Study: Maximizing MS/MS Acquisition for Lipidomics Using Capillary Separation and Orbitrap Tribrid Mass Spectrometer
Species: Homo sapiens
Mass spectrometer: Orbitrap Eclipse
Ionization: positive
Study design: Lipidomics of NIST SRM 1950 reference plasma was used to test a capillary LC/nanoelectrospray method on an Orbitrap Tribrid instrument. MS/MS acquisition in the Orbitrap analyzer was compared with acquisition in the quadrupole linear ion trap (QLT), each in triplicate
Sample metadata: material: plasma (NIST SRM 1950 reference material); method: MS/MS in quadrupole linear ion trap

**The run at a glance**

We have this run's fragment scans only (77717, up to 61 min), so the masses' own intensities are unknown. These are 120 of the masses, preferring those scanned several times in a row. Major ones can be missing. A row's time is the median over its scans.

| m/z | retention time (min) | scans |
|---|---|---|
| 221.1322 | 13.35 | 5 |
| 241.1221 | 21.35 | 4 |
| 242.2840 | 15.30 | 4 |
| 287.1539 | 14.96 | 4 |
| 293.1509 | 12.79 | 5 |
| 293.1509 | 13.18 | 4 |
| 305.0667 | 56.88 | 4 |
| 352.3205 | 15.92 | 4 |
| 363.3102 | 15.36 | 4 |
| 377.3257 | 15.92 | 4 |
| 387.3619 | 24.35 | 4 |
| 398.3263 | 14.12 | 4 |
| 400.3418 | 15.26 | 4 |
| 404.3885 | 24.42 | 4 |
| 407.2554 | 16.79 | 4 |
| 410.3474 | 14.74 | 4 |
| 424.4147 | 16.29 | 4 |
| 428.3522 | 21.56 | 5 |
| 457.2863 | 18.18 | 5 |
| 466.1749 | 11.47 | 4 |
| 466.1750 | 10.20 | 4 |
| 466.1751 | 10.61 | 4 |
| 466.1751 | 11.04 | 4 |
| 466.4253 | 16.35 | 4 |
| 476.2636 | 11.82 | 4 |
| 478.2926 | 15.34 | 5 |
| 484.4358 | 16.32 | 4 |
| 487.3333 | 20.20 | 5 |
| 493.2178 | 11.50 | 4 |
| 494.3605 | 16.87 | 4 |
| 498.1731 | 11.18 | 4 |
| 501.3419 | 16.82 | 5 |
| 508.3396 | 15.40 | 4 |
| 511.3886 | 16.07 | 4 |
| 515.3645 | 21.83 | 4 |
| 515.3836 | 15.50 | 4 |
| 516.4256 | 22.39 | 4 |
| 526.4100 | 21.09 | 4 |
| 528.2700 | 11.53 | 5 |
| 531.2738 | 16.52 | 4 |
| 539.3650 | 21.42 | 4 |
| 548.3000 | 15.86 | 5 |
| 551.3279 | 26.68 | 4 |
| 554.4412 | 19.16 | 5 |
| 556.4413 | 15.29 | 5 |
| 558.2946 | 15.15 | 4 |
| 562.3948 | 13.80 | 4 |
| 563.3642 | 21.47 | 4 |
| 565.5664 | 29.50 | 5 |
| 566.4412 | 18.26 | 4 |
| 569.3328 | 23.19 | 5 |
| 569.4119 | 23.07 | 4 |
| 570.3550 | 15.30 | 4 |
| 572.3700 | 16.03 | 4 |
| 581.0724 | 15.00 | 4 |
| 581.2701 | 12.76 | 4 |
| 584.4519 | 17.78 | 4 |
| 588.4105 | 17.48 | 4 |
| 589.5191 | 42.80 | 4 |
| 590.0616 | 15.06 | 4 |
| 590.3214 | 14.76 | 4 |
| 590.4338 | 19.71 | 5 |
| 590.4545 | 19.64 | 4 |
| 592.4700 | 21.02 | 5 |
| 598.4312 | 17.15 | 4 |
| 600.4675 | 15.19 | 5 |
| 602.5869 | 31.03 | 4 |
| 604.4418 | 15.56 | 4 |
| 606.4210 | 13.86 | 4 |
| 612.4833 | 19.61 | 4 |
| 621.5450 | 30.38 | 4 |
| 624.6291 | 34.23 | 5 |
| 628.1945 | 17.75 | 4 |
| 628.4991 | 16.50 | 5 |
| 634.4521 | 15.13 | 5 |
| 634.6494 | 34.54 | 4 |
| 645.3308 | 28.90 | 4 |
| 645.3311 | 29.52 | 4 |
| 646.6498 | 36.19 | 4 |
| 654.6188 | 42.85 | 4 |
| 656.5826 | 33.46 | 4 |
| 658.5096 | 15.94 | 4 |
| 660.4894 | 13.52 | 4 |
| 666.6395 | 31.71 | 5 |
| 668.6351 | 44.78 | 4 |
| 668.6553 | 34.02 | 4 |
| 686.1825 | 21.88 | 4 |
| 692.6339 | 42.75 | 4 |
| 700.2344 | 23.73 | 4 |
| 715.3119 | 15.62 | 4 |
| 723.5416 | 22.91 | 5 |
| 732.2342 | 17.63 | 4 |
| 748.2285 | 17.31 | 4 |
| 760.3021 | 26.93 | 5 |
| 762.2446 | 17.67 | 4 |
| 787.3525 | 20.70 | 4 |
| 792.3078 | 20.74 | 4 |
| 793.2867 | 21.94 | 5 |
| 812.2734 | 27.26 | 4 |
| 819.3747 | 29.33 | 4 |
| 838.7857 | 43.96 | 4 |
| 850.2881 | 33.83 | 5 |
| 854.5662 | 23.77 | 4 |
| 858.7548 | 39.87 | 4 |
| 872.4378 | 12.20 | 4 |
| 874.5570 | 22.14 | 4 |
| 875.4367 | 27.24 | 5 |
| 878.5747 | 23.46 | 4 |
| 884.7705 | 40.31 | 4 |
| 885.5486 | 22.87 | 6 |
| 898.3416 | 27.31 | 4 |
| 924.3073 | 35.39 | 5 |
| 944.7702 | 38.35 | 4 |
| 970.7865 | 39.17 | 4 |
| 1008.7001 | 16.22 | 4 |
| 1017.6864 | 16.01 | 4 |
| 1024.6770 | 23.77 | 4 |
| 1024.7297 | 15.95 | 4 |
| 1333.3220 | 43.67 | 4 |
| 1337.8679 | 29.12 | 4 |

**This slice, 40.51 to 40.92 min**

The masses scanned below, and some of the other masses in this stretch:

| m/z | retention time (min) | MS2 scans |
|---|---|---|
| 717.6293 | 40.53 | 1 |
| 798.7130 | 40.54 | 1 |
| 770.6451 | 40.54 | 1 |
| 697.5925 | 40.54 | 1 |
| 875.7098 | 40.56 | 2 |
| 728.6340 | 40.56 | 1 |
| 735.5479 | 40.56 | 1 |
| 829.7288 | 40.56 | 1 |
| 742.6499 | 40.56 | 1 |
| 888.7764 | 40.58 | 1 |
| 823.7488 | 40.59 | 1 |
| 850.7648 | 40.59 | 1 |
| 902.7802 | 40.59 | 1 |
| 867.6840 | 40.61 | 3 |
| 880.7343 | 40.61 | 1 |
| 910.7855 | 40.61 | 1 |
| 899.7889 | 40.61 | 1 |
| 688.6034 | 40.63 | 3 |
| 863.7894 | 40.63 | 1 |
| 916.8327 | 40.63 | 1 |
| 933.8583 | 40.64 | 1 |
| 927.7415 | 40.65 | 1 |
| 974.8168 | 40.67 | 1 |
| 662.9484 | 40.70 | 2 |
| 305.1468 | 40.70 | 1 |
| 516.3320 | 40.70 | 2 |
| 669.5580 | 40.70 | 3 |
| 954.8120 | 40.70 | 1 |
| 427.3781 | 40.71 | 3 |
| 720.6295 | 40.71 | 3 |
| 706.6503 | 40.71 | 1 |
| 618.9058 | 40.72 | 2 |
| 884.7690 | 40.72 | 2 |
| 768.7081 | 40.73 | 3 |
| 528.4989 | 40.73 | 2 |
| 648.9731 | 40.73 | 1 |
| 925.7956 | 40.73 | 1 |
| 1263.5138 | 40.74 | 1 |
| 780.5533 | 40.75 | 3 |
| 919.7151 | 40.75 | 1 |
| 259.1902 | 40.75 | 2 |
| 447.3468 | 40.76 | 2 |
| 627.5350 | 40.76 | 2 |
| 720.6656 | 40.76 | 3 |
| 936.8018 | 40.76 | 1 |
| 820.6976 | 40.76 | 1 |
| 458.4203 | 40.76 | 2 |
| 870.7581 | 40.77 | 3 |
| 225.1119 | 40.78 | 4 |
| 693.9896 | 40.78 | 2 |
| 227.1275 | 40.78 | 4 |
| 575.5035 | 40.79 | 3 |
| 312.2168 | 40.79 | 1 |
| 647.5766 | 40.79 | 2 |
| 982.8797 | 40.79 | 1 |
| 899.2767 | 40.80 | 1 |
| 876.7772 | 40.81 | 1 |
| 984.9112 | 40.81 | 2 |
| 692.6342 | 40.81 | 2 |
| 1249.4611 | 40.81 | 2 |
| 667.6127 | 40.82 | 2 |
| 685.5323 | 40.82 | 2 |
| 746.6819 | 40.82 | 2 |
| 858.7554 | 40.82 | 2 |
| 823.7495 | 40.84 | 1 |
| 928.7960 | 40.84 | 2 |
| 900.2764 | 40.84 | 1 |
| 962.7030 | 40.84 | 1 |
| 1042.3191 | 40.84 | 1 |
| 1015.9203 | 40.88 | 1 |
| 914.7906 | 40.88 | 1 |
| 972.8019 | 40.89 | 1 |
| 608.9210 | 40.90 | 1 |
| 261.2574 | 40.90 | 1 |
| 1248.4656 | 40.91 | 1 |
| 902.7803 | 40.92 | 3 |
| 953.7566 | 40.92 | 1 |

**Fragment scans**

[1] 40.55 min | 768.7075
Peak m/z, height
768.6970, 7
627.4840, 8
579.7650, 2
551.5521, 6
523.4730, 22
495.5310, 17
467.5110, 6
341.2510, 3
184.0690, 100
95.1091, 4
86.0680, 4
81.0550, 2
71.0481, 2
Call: Ion formula probably C47H94NO6+. Some main peaks are unassigned, so the spectrum may be mixed.

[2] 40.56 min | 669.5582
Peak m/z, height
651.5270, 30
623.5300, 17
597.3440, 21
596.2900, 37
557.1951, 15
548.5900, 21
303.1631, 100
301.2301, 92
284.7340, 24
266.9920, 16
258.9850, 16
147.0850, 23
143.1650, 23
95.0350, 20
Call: Ion formula C45H74NaO2+; adduct and structure open. A better scan would help confirm this.

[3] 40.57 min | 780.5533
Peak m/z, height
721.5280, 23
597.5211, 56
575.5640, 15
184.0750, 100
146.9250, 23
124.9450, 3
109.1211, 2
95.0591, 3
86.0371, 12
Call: Likely the lipid PC 36:5 (C44H78NO8P, [M+H]+).
Peak assignments:
m/z 184.0750 C12H10NO+
m/z 597.5211 C40H69O3+ (C4H10NO5P lost)

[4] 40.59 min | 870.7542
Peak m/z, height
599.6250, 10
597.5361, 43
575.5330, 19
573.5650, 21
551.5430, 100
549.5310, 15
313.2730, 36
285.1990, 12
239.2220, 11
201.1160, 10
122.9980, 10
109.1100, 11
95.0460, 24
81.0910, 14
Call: Ion formula C55H100NO6+; adduct and structure open.

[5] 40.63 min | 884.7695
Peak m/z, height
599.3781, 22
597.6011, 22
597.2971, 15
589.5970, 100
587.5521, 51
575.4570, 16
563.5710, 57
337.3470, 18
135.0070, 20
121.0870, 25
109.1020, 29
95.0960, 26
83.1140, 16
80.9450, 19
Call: Ion formula probably C56H102NO6+.

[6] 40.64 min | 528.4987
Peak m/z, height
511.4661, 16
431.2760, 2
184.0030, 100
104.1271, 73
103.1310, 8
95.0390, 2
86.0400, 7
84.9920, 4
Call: Ion formula probably C32H66NO4+.

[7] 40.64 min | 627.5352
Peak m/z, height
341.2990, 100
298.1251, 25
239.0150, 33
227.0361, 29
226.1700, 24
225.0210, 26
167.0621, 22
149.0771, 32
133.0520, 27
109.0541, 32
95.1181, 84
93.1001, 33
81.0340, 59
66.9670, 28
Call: Ion formula probably C41H71O4+.

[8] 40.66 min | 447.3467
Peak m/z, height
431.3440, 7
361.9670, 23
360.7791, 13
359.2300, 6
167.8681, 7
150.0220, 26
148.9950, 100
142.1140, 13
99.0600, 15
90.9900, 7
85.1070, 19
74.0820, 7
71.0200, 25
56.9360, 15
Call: Ion formula probably C28H47O4+. Some main peaks are unassigned, so the spectrum may be mixed.

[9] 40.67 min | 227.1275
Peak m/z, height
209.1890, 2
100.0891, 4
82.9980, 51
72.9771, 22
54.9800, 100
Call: Ion formula probably C12H19O4+. A better scan would help confirm this. Some main peaks are unassigned, so the spectrum may be mixed.

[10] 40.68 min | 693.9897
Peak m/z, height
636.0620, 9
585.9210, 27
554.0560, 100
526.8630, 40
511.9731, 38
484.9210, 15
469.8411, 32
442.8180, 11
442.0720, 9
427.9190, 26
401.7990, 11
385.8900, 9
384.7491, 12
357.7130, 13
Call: Likely inorganic or metal-containing ion.

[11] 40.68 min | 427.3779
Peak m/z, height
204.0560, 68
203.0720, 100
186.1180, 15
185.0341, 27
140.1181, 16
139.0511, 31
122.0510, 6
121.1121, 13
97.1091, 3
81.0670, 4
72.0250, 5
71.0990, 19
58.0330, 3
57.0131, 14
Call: Ion formula C26H51O4+; adduct and structure open. A better scan would help confirm this.

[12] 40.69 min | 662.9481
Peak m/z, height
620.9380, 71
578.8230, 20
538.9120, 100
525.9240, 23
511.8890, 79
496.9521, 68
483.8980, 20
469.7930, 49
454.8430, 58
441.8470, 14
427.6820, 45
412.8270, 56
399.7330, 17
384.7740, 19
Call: Likely inorganic or metal-containing ion.

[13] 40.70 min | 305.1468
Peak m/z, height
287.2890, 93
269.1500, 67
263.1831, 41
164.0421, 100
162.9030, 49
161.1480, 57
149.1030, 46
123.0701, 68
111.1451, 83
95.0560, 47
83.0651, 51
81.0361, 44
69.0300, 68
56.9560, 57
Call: Ion formula probably C14H22N2NaO4+. Another ion of the same compound would help confirm this. Some main peaks are unassigned, so the spectrum may be mixed.

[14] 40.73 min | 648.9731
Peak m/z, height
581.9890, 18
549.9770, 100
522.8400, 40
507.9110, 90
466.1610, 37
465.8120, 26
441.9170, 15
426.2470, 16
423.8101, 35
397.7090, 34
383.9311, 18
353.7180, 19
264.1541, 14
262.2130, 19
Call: Likely inorganic or metal-containing ion.

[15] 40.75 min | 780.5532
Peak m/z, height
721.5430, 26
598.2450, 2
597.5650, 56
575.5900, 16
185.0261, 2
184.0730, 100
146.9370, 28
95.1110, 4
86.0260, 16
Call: Fragments are those of a phosphatidylcholine. Mass fits PC 36:5, C44H78NO8P, as [M+H]+.
Peak assignments:
m/z 184.0730 C5H15NO4P+

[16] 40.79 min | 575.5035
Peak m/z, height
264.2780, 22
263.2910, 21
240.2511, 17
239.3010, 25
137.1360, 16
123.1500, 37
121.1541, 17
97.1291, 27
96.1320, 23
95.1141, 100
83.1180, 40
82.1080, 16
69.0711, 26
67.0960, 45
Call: Ion formula C37H67O4+; adduct and structure open. A better scan would help confirm this. Some main peaks are unassigned, so the spectrum may be mixed.

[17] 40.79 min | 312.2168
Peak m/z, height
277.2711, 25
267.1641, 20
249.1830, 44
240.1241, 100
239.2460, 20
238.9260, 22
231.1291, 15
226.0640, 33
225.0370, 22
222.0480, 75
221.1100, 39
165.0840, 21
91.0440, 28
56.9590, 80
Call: Ion formula probably C17H30NO4+. Some main peaks are unassigned, so the spectrum may be mixed.

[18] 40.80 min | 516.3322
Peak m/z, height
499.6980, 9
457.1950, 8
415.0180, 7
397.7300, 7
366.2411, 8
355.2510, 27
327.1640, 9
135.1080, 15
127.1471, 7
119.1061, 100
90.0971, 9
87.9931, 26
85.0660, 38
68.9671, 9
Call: Ion formula probably C30H46NO6+.

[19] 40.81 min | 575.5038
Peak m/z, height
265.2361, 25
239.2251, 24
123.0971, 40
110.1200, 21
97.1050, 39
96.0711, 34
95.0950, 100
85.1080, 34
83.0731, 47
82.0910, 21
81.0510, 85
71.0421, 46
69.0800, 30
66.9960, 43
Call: Ion formula C37H67O4+; adduct and structure open. A better scan would help confirm this. Some main peaks are unassigned, so the spectrum may be mixed.

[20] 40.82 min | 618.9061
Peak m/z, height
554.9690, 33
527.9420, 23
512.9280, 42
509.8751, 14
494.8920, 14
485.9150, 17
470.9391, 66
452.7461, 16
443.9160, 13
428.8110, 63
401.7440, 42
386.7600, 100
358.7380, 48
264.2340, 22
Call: Likely inorganic or metal-containing ion.

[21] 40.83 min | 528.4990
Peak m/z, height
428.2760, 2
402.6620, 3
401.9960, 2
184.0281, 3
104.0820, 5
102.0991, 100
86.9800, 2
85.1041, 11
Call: Ion formula probably C32H66NO4+. A better scan would help confirm this. Some main peaks are unassigned, so the spectrum may be mixed.

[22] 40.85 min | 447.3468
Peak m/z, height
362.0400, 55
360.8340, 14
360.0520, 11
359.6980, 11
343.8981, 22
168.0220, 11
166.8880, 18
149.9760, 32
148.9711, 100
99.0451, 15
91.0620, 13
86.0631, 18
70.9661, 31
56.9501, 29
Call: Ion formula probably C28H47O4+. Some main peaks are unassigned, so the spectrum may be mixed.

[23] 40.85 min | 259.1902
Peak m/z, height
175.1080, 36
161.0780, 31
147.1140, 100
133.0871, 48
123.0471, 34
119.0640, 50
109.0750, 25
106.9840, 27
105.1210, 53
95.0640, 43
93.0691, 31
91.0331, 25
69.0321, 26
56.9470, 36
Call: No confident match or formula.

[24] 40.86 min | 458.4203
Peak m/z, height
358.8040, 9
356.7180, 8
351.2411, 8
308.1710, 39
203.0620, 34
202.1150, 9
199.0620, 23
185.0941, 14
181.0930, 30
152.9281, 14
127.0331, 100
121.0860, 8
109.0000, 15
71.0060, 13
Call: No confident match or formula.

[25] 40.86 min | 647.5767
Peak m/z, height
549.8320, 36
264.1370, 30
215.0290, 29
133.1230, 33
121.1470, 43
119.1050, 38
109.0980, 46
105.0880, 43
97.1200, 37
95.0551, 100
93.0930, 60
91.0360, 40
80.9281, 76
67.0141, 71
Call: Ion formula probably C45H75O2+. Another ion of the same compound would help confirm this. Some main peaks are unassigned, so the spectrum may be mixed.

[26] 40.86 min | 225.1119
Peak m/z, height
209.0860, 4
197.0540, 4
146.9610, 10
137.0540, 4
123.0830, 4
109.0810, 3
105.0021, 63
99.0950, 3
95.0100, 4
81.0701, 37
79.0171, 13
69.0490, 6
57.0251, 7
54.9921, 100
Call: Ion formula C12H17O4+; adduct and structure open. A better scan would help confirm this.

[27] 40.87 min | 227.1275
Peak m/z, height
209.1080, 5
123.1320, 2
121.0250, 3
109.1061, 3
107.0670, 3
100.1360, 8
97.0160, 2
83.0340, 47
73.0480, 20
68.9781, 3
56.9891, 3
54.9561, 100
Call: Ion formula C12H19O4+; adduct and structure open. A better scan would help confirm this. Some main peaks are unassigned, so the spectrum may be mixed.

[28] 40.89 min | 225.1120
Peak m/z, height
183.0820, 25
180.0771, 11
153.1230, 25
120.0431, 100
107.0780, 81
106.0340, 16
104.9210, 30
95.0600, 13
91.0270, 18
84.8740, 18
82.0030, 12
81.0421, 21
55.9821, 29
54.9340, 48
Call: Ion formula C12H17O4+; adduct and structure open. A better scan would help confirm this. Some main peaks are unassigned, so the spectrum may be mixed.

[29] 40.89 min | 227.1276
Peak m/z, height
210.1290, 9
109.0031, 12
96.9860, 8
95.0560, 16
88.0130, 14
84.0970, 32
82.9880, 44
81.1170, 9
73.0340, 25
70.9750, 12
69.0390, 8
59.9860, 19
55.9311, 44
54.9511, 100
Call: Ion formula C12H19O4+; adduct and structure open. A better scan would help confirm this. Some main peaks are unassigned, so the spectrum may be mixed.

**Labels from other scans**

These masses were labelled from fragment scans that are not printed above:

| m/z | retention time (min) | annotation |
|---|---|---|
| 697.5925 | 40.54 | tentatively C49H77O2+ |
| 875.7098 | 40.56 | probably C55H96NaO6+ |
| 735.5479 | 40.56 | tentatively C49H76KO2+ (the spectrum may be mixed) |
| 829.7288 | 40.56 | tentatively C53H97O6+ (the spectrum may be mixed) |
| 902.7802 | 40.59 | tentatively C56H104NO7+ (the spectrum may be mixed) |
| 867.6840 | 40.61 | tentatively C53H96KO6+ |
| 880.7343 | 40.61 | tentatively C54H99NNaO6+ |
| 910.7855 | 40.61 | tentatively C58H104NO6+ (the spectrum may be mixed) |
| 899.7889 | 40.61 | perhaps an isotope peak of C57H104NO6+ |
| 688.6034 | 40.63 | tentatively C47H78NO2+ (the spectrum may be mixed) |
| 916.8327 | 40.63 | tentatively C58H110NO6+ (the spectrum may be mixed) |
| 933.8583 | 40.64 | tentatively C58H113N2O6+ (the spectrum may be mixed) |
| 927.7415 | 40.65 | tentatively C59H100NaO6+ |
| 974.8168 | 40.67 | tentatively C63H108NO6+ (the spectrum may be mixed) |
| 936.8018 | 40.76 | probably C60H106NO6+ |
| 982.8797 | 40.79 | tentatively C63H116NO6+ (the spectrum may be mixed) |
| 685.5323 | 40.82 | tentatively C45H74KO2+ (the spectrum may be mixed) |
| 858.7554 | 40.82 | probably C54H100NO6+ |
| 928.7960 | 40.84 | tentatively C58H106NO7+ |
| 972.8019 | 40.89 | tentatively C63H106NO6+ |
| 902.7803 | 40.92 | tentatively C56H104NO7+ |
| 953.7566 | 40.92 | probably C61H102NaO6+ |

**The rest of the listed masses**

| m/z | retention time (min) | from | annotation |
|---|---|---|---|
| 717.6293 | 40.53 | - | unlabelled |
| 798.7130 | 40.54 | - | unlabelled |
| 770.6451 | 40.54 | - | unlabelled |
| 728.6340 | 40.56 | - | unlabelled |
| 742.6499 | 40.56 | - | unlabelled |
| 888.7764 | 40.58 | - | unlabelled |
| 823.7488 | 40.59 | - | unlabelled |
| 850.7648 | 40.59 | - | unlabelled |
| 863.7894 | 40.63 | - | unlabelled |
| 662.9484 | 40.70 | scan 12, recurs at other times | probably an inorganic or metal-containing ion (perhaps background, or a peak's tail) |
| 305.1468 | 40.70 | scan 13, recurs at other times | tentatively C14H22N2NaO4+ (the spectrum may be mixed) (perhaps background, or a peak's tail) |
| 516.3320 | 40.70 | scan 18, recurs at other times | tentatively C30H46NO6+ (perhaps background, or a peak's tail) |
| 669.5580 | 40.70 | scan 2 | probably C45H74NaO2+ |
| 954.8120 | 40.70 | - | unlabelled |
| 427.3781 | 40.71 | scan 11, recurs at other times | probably C26H51O4+ (perhaps background, or a peak's tail) |
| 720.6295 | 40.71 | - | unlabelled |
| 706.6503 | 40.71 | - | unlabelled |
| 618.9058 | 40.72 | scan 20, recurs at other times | probably an inorganic or metal-containing ion (perhaps background, or a peak's tail) |
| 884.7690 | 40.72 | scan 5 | tentatively C56H102NO6+ |
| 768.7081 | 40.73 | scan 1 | tentatively C47H94NO6+ (the spectrum may be mixed) |
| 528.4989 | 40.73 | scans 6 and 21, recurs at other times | tentatively C32H66NO4+ (perhaps background, or a peak's tail) |
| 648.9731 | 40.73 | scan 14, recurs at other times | probably an inorganic or metal-containing ion (perhaps background, or a peak's tail) |
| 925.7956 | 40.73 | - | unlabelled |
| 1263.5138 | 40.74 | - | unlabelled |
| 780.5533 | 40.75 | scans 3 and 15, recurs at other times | likely PC 36:5, C44H78NO8P [M+H]+ (perhaps background, or a peak's tail) |
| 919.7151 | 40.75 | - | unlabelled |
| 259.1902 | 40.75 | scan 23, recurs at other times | unlabelled (perhaps background, or a peak's tail) |
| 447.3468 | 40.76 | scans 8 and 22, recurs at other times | tentatively C28H47O4+ (the spectrum may be mixed) (perhaps background, or a peak's tail) |
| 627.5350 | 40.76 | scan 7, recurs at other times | tentatively C41H71O4+ (perhaps background, or a peak's tail) |
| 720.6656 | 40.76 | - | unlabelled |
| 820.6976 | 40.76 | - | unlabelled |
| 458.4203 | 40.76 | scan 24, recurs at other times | unlabelled (perhaps background, or a peak's tail) |
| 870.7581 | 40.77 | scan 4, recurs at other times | probably C55H100NO6+ (perhaps background, or a peak's tail) |
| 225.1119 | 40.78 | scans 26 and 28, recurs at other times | probably C12H17O4+ (perhaps background, or a peak's tail) |
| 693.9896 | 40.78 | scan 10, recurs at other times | probably an inorganic or metal-containing ion (perhaps background, or a peak's tail) |
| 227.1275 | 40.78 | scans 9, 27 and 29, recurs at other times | tentatively C12H19O4+ (the spectrum may be mixed) (perhaps background, or a peak's tail) |
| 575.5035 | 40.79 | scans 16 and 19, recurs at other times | probably C37H67O4+ (the spectrum may be mixed) (perhaps background, or a peak's tail) |
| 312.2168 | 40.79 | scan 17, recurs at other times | tentatively C17H30NO4+ (the spectrum may be mixed) (perhaps background, or a peak's tail) |
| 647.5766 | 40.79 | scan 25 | tentatively C45H75O2+ (the spectrum may be mixed) |
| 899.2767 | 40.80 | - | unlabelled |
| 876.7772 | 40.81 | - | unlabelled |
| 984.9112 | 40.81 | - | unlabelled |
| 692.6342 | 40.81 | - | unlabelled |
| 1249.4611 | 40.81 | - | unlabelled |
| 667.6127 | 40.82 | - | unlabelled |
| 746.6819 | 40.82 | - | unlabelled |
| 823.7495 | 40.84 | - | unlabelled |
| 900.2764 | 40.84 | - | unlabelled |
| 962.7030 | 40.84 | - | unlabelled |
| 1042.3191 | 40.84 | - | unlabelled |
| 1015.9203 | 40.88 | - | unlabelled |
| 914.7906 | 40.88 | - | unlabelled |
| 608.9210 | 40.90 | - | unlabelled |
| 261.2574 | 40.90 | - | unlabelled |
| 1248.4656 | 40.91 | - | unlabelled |